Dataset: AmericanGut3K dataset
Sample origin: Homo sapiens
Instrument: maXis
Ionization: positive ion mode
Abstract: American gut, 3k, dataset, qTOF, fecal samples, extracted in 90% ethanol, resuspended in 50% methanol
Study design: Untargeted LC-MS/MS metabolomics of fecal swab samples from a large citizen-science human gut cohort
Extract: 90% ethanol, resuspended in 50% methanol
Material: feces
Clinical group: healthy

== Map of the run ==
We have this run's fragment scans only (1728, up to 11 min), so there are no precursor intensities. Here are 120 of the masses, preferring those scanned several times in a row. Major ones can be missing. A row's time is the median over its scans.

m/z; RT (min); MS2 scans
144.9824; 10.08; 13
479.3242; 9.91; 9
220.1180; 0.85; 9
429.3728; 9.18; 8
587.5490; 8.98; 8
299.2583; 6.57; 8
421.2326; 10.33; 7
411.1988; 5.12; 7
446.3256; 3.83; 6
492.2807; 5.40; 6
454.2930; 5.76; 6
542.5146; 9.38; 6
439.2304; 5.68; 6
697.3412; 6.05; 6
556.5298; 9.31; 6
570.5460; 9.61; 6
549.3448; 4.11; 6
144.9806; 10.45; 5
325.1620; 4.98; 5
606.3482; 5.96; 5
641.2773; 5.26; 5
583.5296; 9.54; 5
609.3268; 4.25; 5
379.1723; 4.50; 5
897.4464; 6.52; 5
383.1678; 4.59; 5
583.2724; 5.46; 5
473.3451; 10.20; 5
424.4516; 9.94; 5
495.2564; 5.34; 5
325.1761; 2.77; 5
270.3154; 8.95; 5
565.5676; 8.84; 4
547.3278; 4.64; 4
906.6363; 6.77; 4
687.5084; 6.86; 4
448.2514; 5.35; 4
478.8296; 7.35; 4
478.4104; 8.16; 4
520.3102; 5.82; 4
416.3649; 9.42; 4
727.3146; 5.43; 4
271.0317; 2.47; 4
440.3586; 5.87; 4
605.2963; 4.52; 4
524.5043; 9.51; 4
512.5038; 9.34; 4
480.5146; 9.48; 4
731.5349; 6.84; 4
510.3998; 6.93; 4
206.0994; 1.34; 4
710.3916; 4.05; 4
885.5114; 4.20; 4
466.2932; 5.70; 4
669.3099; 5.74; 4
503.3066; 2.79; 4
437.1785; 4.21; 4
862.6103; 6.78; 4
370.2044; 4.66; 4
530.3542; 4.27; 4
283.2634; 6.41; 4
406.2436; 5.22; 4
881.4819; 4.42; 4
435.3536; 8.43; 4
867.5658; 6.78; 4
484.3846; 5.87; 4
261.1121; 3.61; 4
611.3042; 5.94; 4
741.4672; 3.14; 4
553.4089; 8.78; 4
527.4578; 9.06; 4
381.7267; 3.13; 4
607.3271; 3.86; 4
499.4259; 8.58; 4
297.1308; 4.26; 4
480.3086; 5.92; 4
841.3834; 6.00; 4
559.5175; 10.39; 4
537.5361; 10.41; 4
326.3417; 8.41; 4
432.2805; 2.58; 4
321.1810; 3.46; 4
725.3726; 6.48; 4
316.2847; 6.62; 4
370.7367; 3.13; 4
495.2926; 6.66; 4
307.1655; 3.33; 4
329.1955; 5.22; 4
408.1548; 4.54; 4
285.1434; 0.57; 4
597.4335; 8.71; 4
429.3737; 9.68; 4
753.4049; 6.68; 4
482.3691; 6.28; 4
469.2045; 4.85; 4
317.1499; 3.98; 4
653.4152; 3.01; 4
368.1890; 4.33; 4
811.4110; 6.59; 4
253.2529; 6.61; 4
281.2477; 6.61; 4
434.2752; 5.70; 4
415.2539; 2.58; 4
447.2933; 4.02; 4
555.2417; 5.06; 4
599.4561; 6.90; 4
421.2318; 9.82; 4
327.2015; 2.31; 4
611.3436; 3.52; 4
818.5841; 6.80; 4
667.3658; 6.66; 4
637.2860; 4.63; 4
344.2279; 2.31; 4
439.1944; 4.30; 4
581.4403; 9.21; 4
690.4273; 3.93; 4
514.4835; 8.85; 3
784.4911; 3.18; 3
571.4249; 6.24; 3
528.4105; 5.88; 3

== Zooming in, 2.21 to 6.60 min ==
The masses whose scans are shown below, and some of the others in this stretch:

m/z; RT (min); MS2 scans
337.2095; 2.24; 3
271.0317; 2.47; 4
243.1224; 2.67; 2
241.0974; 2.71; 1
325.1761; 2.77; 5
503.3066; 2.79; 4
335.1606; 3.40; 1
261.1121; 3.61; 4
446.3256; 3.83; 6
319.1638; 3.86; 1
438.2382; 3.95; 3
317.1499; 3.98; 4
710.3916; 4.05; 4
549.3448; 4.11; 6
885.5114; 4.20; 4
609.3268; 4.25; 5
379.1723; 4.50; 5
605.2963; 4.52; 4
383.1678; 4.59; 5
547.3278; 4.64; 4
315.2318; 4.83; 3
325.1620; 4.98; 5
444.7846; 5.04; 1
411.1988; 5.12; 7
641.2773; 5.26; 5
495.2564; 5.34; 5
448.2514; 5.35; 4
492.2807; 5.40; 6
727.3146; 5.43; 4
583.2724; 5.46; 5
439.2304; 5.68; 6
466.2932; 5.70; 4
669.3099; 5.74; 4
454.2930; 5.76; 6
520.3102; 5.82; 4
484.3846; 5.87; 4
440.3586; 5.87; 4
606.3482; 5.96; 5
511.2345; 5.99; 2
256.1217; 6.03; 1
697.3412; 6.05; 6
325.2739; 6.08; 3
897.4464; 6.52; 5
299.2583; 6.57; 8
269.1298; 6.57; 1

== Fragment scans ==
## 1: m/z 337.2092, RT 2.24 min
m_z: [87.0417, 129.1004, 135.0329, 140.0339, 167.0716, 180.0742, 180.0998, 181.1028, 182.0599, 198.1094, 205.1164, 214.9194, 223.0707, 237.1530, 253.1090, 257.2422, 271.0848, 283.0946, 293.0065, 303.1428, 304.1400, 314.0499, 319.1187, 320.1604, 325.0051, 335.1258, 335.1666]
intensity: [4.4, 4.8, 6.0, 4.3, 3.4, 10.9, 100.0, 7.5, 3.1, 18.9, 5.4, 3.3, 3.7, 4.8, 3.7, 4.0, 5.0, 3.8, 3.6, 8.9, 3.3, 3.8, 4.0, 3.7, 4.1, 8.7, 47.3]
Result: Ion formula C16H30N2NaO4+; adduct and structure open. (p = 0.93).
Peak assignments:
  m/z 198.1094 C8H17NNaO3+
  m/z 180.0998 C8H15NNaO2+
  m/z 140.0339 C6H6NO3+

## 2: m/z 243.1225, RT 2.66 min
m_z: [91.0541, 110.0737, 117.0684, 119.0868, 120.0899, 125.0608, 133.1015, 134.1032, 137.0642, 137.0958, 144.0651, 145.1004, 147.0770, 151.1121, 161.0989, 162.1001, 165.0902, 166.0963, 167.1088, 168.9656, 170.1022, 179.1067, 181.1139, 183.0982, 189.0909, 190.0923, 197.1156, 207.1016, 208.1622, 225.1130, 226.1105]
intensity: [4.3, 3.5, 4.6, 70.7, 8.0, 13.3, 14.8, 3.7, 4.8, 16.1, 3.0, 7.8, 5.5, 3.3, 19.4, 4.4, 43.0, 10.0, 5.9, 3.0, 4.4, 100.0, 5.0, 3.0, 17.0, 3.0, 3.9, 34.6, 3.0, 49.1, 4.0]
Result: C12H19O5+; most likely C12H18O5 as [M+H]+. No structure assigned. (p = 0.96).
Peak assignments:
  m/z 225.1130 C12H17O4+ (loss of H2O)
  m/z 207.1016 C12H15O3+ (loss of 2 H2O)
  m/z 189.0909 C12H13O2+ (loss of 3 H2O)
  m/z 179.1067 C11H15O2+ (loss of CH2O2 + H2O)
  m/z 165.0902 C10H13O2+ (loss of C2H6O3)
  m/z 145.1004 C11H13+
  m/z 137.0958 C9H13O+
  m/z 133.1015 C10H13+
  m/z 91.0541 C7H7+
Ranked candidates for C12H18O5 [M+H]+:
  O=C(O)CCC12CCCCC1(O)OC(=O)CC2 10%
  O=C(O)CCC1(CCC(=O)O)CCCCC1=O 9%
  O=C(O)CCCCC1C(=O)CCC1CC(=O)O (in silico) 7%
  CC1CCC(CC(=O)O)C(CCC(=O)O)C1=O 5%
  3-[3-(2-carboxyethyl)-2-oxocyclohexyl]propanoic acid, O=C(O)CCC1CCCC(CCC(=O)O)C1=O 4%
  none of these 65%

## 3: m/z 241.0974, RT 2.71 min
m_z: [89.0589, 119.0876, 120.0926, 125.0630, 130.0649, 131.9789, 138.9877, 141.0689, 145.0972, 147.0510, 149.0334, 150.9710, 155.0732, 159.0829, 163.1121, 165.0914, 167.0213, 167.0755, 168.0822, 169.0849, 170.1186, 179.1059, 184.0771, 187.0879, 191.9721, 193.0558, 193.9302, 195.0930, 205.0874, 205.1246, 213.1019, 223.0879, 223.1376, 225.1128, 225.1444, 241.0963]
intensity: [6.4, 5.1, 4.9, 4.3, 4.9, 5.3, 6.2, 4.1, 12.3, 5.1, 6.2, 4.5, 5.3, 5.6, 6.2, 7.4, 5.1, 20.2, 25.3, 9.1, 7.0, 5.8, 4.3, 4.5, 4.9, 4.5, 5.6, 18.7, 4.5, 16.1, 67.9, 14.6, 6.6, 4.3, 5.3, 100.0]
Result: Ion formula C14H13N2O2+; adduct and structure open.

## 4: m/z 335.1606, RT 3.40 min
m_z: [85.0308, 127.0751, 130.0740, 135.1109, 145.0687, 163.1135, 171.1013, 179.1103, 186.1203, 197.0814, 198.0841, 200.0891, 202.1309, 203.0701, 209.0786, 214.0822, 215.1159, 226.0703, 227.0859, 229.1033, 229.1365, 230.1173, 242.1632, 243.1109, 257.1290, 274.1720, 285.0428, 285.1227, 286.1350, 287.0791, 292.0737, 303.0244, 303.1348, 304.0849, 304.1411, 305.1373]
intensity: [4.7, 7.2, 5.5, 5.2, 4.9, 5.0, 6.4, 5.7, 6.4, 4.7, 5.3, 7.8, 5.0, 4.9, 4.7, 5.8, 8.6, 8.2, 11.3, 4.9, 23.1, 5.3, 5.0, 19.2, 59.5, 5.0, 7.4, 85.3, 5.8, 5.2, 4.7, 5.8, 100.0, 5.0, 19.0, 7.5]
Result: Formula candidates: C17H23N2O5+, score 0.30. Mass differences fit CH4O to 303.1348.

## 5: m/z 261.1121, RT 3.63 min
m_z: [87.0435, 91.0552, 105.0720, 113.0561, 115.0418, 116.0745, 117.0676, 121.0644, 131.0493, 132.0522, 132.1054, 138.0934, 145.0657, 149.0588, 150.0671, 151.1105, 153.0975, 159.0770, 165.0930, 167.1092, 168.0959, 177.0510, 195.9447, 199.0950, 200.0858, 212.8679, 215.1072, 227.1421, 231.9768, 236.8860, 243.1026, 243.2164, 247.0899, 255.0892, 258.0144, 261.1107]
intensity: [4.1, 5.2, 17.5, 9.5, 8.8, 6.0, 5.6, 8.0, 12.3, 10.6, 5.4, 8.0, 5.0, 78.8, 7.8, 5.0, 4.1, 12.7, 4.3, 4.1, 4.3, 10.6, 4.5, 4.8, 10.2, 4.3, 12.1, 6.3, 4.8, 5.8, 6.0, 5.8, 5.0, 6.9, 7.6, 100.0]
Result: C15H17O4+; most likely C15H16O4 as [M+H]+. No structure assigned. (p = 0.81).
Peak assignments:
  m/z 261.1107 C15H17O4+ (precursor)
  m/z 243.1026 C15H15O3+ (loss of H2O)
  m/z 215.1072 C14H15O2+ (loss of CH2O2)
  m/z 149.0588 C9H9O2+
  m/z 131.0493 C9H7O+
  m/z 121.0644 C8H9O+
  m/z 87.0435 C4H7O2+

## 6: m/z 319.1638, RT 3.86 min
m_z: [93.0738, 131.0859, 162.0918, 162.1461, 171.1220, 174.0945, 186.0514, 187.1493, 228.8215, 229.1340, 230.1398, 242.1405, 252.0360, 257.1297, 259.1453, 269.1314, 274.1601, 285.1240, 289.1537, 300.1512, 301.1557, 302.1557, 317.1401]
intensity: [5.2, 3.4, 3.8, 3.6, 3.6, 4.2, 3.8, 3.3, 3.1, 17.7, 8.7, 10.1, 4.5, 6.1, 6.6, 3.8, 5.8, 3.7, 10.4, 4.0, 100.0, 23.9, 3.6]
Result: C17H23N2O4+; most likely C17H22N2O4 as [M+H]+. No structure assigned. This scan alone may not settle the call. (p = 0.73).
Peak assignments:
  m/z 301.1557 C17H21N2O3+ (loss of H2O)
  m/z 289.1537 C16H21N2O3+ (loss of CH2O)
  m/z 242.1405 C15H18N2O+•
  m/z 229.1340 C14H17N2O+ (loss of C3H6O3)

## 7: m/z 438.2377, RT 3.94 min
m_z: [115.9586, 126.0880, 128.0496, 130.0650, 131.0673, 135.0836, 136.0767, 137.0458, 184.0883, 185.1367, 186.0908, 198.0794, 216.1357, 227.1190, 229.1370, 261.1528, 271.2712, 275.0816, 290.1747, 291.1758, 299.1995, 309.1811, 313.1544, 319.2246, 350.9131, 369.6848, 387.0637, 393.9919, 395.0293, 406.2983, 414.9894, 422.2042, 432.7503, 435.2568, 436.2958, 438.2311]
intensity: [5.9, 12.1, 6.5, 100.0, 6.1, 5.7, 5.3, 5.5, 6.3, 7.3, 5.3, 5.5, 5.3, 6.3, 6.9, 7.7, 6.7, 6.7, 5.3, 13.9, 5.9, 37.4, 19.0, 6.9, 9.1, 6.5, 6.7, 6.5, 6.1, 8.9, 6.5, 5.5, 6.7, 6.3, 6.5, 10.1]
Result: By mass alone: 130.0650 C9H8N+, 128.0496 C9H6N+.

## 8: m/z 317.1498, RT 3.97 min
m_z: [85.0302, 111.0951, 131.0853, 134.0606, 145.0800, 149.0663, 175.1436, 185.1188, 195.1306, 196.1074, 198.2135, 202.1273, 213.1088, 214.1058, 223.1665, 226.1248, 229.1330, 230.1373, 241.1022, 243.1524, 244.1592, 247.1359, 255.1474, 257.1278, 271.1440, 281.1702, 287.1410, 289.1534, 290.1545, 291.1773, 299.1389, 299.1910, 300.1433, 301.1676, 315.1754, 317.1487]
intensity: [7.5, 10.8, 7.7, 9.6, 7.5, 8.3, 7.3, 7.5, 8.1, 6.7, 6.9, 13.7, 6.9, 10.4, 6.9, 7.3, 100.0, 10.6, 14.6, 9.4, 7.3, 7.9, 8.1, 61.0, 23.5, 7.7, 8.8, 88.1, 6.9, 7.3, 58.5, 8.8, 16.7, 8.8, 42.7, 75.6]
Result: C17H21N2O4+; most likely C17H20N2O4 as [M+H]+. No structure assigned. (p = 0.91).
Peak assignments:
  m/z 317.1487 C17H21N2O4+ (precursor)
  m/z 299.1389 C17H19N2O3+ (loss of H2O)
  m/z 289.1534 C16H21N2O3+ (loss of CO)
  m/z 271.1440 C16H19N2O2+ (loss of CH2O2)
  m/z 257.1278 C15H17N2O2+ (loss of C2H4O2)
  m/z 255.1474 C16H19N2O+ (loss of CH2O3)
  m/z 229.1330 C14H17N2O+ (loss of C3H4O3)
  m/z 214.1058 C10H16NO4+
  m/z 134.0606 C8H8NO+
  m/z 131.0853 C10H11+

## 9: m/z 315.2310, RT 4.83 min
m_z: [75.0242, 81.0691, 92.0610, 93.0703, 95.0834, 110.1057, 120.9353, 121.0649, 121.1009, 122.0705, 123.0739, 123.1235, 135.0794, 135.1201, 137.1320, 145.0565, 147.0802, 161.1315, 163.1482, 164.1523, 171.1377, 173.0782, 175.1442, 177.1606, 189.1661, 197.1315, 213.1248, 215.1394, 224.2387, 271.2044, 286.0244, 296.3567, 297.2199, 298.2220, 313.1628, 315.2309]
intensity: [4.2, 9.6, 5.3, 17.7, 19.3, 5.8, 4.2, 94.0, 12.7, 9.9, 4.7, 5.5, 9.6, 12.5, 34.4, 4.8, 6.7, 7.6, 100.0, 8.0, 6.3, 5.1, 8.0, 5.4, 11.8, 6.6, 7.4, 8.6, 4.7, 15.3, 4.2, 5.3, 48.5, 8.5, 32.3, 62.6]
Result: C21H31O2+; most likely C21H30O2 as [M+H]+. No structure assigned. (p = 0.95). Class: Steroids and steroid derivatives.
Peak assignments:
  m/z 315.2309 C21H31O2+ (precursor)
  m/z 297.2199 C21H29O+ (loss of H2O)
  m/z 271.2044 C19H27O+ (loss of C2H4O)
  m/z 197.1315 C15H17+
  m/z 171.1377 C10H19O2+
  m/z 163.1482 C12H19+
  m/z 161.1315 C12H17+
  m/z 147.0802 C10H11O+
  m/z 137.1320 C10H17+
  m/z 135.0794 C9H11O+
  m/z 121.1009 C9H13+
  m/z 121.0649 C8H9O+
  m/z 93.0703 C7H9+
  m/z 81.0691 C6H9+
Ranked candidates for C21H30O2 [M+H]+:
  CC(O)C1CCC2C3CCC4=CC(=O)C=CC4(C)C3CCC12C (in silico) 11%
  CCC1(O)CCC2C3CCC4=CC(=O)C=CC4(C)C3CCC21C 6%
  none of these 83%

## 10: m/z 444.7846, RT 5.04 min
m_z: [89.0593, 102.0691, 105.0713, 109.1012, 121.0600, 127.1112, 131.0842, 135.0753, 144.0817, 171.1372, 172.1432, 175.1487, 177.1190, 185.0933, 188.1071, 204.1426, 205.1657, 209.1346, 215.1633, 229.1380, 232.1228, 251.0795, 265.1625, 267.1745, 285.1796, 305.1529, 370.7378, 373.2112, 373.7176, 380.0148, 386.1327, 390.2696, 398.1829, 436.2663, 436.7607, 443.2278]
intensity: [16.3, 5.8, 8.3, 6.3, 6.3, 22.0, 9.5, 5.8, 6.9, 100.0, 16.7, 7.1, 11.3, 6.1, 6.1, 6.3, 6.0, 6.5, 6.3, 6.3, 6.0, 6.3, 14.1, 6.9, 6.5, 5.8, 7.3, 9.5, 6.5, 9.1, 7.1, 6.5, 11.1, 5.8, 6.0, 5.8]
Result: By mass alone: 109.1012 C8H13+, 89.0593 C4H9O2+.

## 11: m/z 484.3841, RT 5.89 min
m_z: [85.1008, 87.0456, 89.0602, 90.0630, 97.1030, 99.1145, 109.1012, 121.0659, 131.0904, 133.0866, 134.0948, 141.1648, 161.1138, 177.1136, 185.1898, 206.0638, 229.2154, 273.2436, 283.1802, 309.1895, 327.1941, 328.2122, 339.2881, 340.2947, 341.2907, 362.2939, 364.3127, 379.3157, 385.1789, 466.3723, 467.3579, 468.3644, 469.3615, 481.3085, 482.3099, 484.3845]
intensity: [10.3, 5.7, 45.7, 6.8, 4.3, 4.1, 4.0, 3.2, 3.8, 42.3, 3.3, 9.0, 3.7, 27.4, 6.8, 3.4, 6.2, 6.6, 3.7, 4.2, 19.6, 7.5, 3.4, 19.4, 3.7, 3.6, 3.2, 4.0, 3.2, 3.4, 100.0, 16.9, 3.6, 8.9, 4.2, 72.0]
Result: Ion formula C24H54NO8+; adduct and structure open. (p = 0.99). Class: Organooxygen compounds.
Peak assignments:
  m/z 484.3845 C24H54NO8+ (precursor)
  m/z 467.3579 C24H51O8+ (loss of NH3)
  m/z 229.2154 C14H29O2+
  m/z 185.1898 C12H25O+
  m/z 177.1136 C11H15NO+•
  m/z 133.0866 C6H13O3+
  m/z 89.0602 C4H9O2+
  m/z 85.1008 C6H13+

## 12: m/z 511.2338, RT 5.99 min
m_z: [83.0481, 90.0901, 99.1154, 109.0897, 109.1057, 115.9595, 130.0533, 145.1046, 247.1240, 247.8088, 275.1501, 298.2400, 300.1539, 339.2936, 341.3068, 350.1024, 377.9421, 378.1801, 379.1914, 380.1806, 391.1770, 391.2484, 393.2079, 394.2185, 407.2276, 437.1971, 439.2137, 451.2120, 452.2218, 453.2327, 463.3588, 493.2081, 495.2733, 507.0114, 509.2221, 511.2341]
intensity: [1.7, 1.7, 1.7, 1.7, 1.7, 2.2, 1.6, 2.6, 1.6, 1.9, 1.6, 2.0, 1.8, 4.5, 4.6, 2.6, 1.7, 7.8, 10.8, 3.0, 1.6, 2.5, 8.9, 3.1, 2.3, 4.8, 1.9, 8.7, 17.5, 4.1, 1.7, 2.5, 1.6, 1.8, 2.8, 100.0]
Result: Mass differences fit C2H4O2 to 451.2120, C5H8O4 to 379.1914. By mass alone: 90.0901 C4H12NO+.

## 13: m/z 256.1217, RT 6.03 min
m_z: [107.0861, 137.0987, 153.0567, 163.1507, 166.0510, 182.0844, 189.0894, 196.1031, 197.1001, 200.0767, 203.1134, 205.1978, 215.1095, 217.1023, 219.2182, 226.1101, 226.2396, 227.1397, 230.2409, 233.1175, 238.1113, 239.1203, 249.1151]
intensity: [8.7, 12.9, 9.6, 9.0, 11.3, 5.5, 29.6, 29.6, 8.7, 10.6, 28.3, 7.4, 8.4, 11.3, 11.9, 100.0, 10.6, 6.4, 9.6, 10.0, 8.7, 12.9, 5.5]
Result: Mass differences fit CH2O to 226.1101. By mass alone: 107.0861 C8H11+.

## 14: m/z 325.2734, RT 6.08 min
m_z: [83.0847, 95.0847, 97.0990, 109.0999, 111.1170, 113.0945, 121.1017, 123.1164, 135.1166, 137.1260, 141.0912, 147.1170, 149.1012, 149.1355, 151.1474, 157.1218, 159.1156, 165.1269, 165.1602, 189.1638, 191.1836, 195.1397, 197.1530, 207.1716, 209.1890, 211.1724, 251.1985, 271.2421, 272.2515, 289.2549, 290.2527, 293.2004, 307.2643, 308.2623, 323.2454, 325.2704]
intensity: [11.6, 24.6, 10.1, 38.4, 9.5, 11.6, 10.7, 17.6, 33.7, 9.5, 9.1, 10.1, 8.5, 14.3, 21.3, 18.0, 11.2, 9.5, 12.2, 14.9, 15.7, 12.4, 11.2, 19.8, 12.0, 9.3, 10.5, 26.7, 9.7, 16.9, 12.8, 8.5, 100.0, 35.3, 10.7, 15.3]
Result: Ion formula C20H37O3+; adduct and structure open. (p = 0.98).
Peak assignments:
  m/z 325.2704 C20H37O3+ (precursor)
  m/z 307.2643 C20H35O2+ (loss of H2O)
  m/z 271.2421 C20H31+ (loss of 3 H2O)
  m/z 251.1985 C16H27O2+ (loss of C4H10O)
  m/z 209.1890 C14H25O+
  m/z 197.1530 C12H21O2+
  m/z 165.1269 C11H17O+
  m/z 159.1156 C12H15+
  m/z 157.1218 C9H17O2+
  m/z 151.1474 C11H19+
  m/z 147.1170 C11H15+
  m/z 141.0912 C8H13O2+
  m/z 135.1166 C10H15+
  m/z 123.1164 C9H15+
  m/z 121.1017 C9H13+
  m/z 111.1170 C8H15+
  m/z 109.0999 C8H13+
  m/z 95.0847 C7H11+
  m/z 83.0847 C6H11+

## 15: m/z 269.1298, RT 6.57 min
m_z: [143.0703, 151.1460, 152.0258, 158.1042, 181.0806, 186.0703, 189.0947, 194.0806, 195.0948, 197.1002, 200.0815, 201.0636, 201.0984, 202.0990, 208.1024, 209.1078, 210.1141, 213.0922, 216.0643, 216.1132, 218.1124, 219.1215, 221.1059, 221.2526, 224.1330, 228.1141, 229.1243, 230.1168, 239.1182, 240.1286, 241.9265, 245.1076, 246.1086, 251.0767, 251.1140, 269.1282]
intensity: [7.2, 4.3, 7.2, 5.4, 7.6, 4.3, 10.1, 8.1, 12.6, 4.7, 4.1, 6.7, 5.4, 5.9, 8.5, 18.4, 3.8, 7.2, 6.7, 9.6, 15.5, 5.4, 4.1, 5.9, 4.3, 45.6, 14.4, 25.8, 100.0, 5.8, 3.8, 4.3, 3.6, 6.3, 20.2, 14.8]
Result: Formula candidates: C16H17N2O2+, score 0.18. Mass differences fit CH2O to 239.1182, C2H4O2 to 209.1078.

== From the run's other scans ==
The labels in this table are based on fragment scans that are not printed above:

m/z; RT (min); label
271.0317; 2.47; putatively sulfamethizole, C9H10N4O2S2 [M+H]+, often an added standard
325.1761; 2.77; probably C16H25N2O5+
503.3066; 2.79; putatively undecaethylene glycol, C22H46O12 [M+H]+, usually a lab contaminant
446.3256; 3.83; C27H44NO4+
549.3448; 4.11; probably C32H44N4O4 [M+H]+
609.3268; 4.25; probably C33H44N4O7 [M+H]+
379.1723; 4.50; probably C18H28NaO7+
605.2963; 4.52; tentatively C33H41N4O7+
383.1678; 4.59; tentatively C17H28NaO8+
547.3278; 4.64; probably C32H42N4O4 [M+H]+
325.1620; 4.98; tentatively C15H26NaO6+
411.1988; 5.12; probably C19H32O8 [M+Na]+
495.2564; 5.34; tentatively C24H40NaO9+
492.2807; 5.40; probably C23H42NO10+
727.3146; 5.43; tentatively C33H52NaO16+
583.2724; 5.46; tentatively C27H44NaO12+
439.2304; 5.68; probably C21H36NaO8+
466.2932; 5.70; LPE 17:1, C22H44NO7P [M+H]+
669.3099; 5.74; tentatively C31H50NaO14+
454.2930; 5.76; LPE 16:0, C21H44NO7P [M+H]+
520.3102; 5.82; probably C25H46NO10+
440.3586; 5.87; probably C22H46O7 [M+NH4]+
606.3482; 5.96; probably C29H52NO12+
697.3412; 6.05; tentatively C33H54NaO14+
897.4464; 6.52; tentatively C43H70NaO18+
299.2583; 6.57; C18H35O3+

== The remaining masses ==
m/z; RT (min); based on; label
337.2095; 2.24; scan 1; C16H30N2NaO4+
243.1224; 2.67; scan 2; probably C12H18O5 [M+H]+
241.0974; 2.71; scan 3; probably C14H13N2O2+
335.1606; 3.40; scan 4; unknown
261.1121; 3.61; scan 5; probably C15H16O4 [M+H]+
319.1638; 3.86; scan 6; probably C17H22N2O4 [M+H]+
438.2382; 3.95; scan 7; unknown
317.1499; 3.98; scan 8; probably C17H20N2O4 [M+H]+
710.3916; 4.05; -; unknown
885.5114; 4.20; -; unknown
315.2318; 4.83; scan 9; probably C21H30O2 [M+H]+
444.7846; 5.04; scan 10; unknown
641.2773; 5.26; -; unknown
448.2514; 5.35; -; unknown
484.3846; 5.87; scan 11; C24H54NO8+
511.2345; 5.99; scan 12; unknown
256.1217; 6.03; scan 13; unknown
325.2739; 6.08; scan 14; C20H37O3+
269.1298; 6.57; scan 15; unknown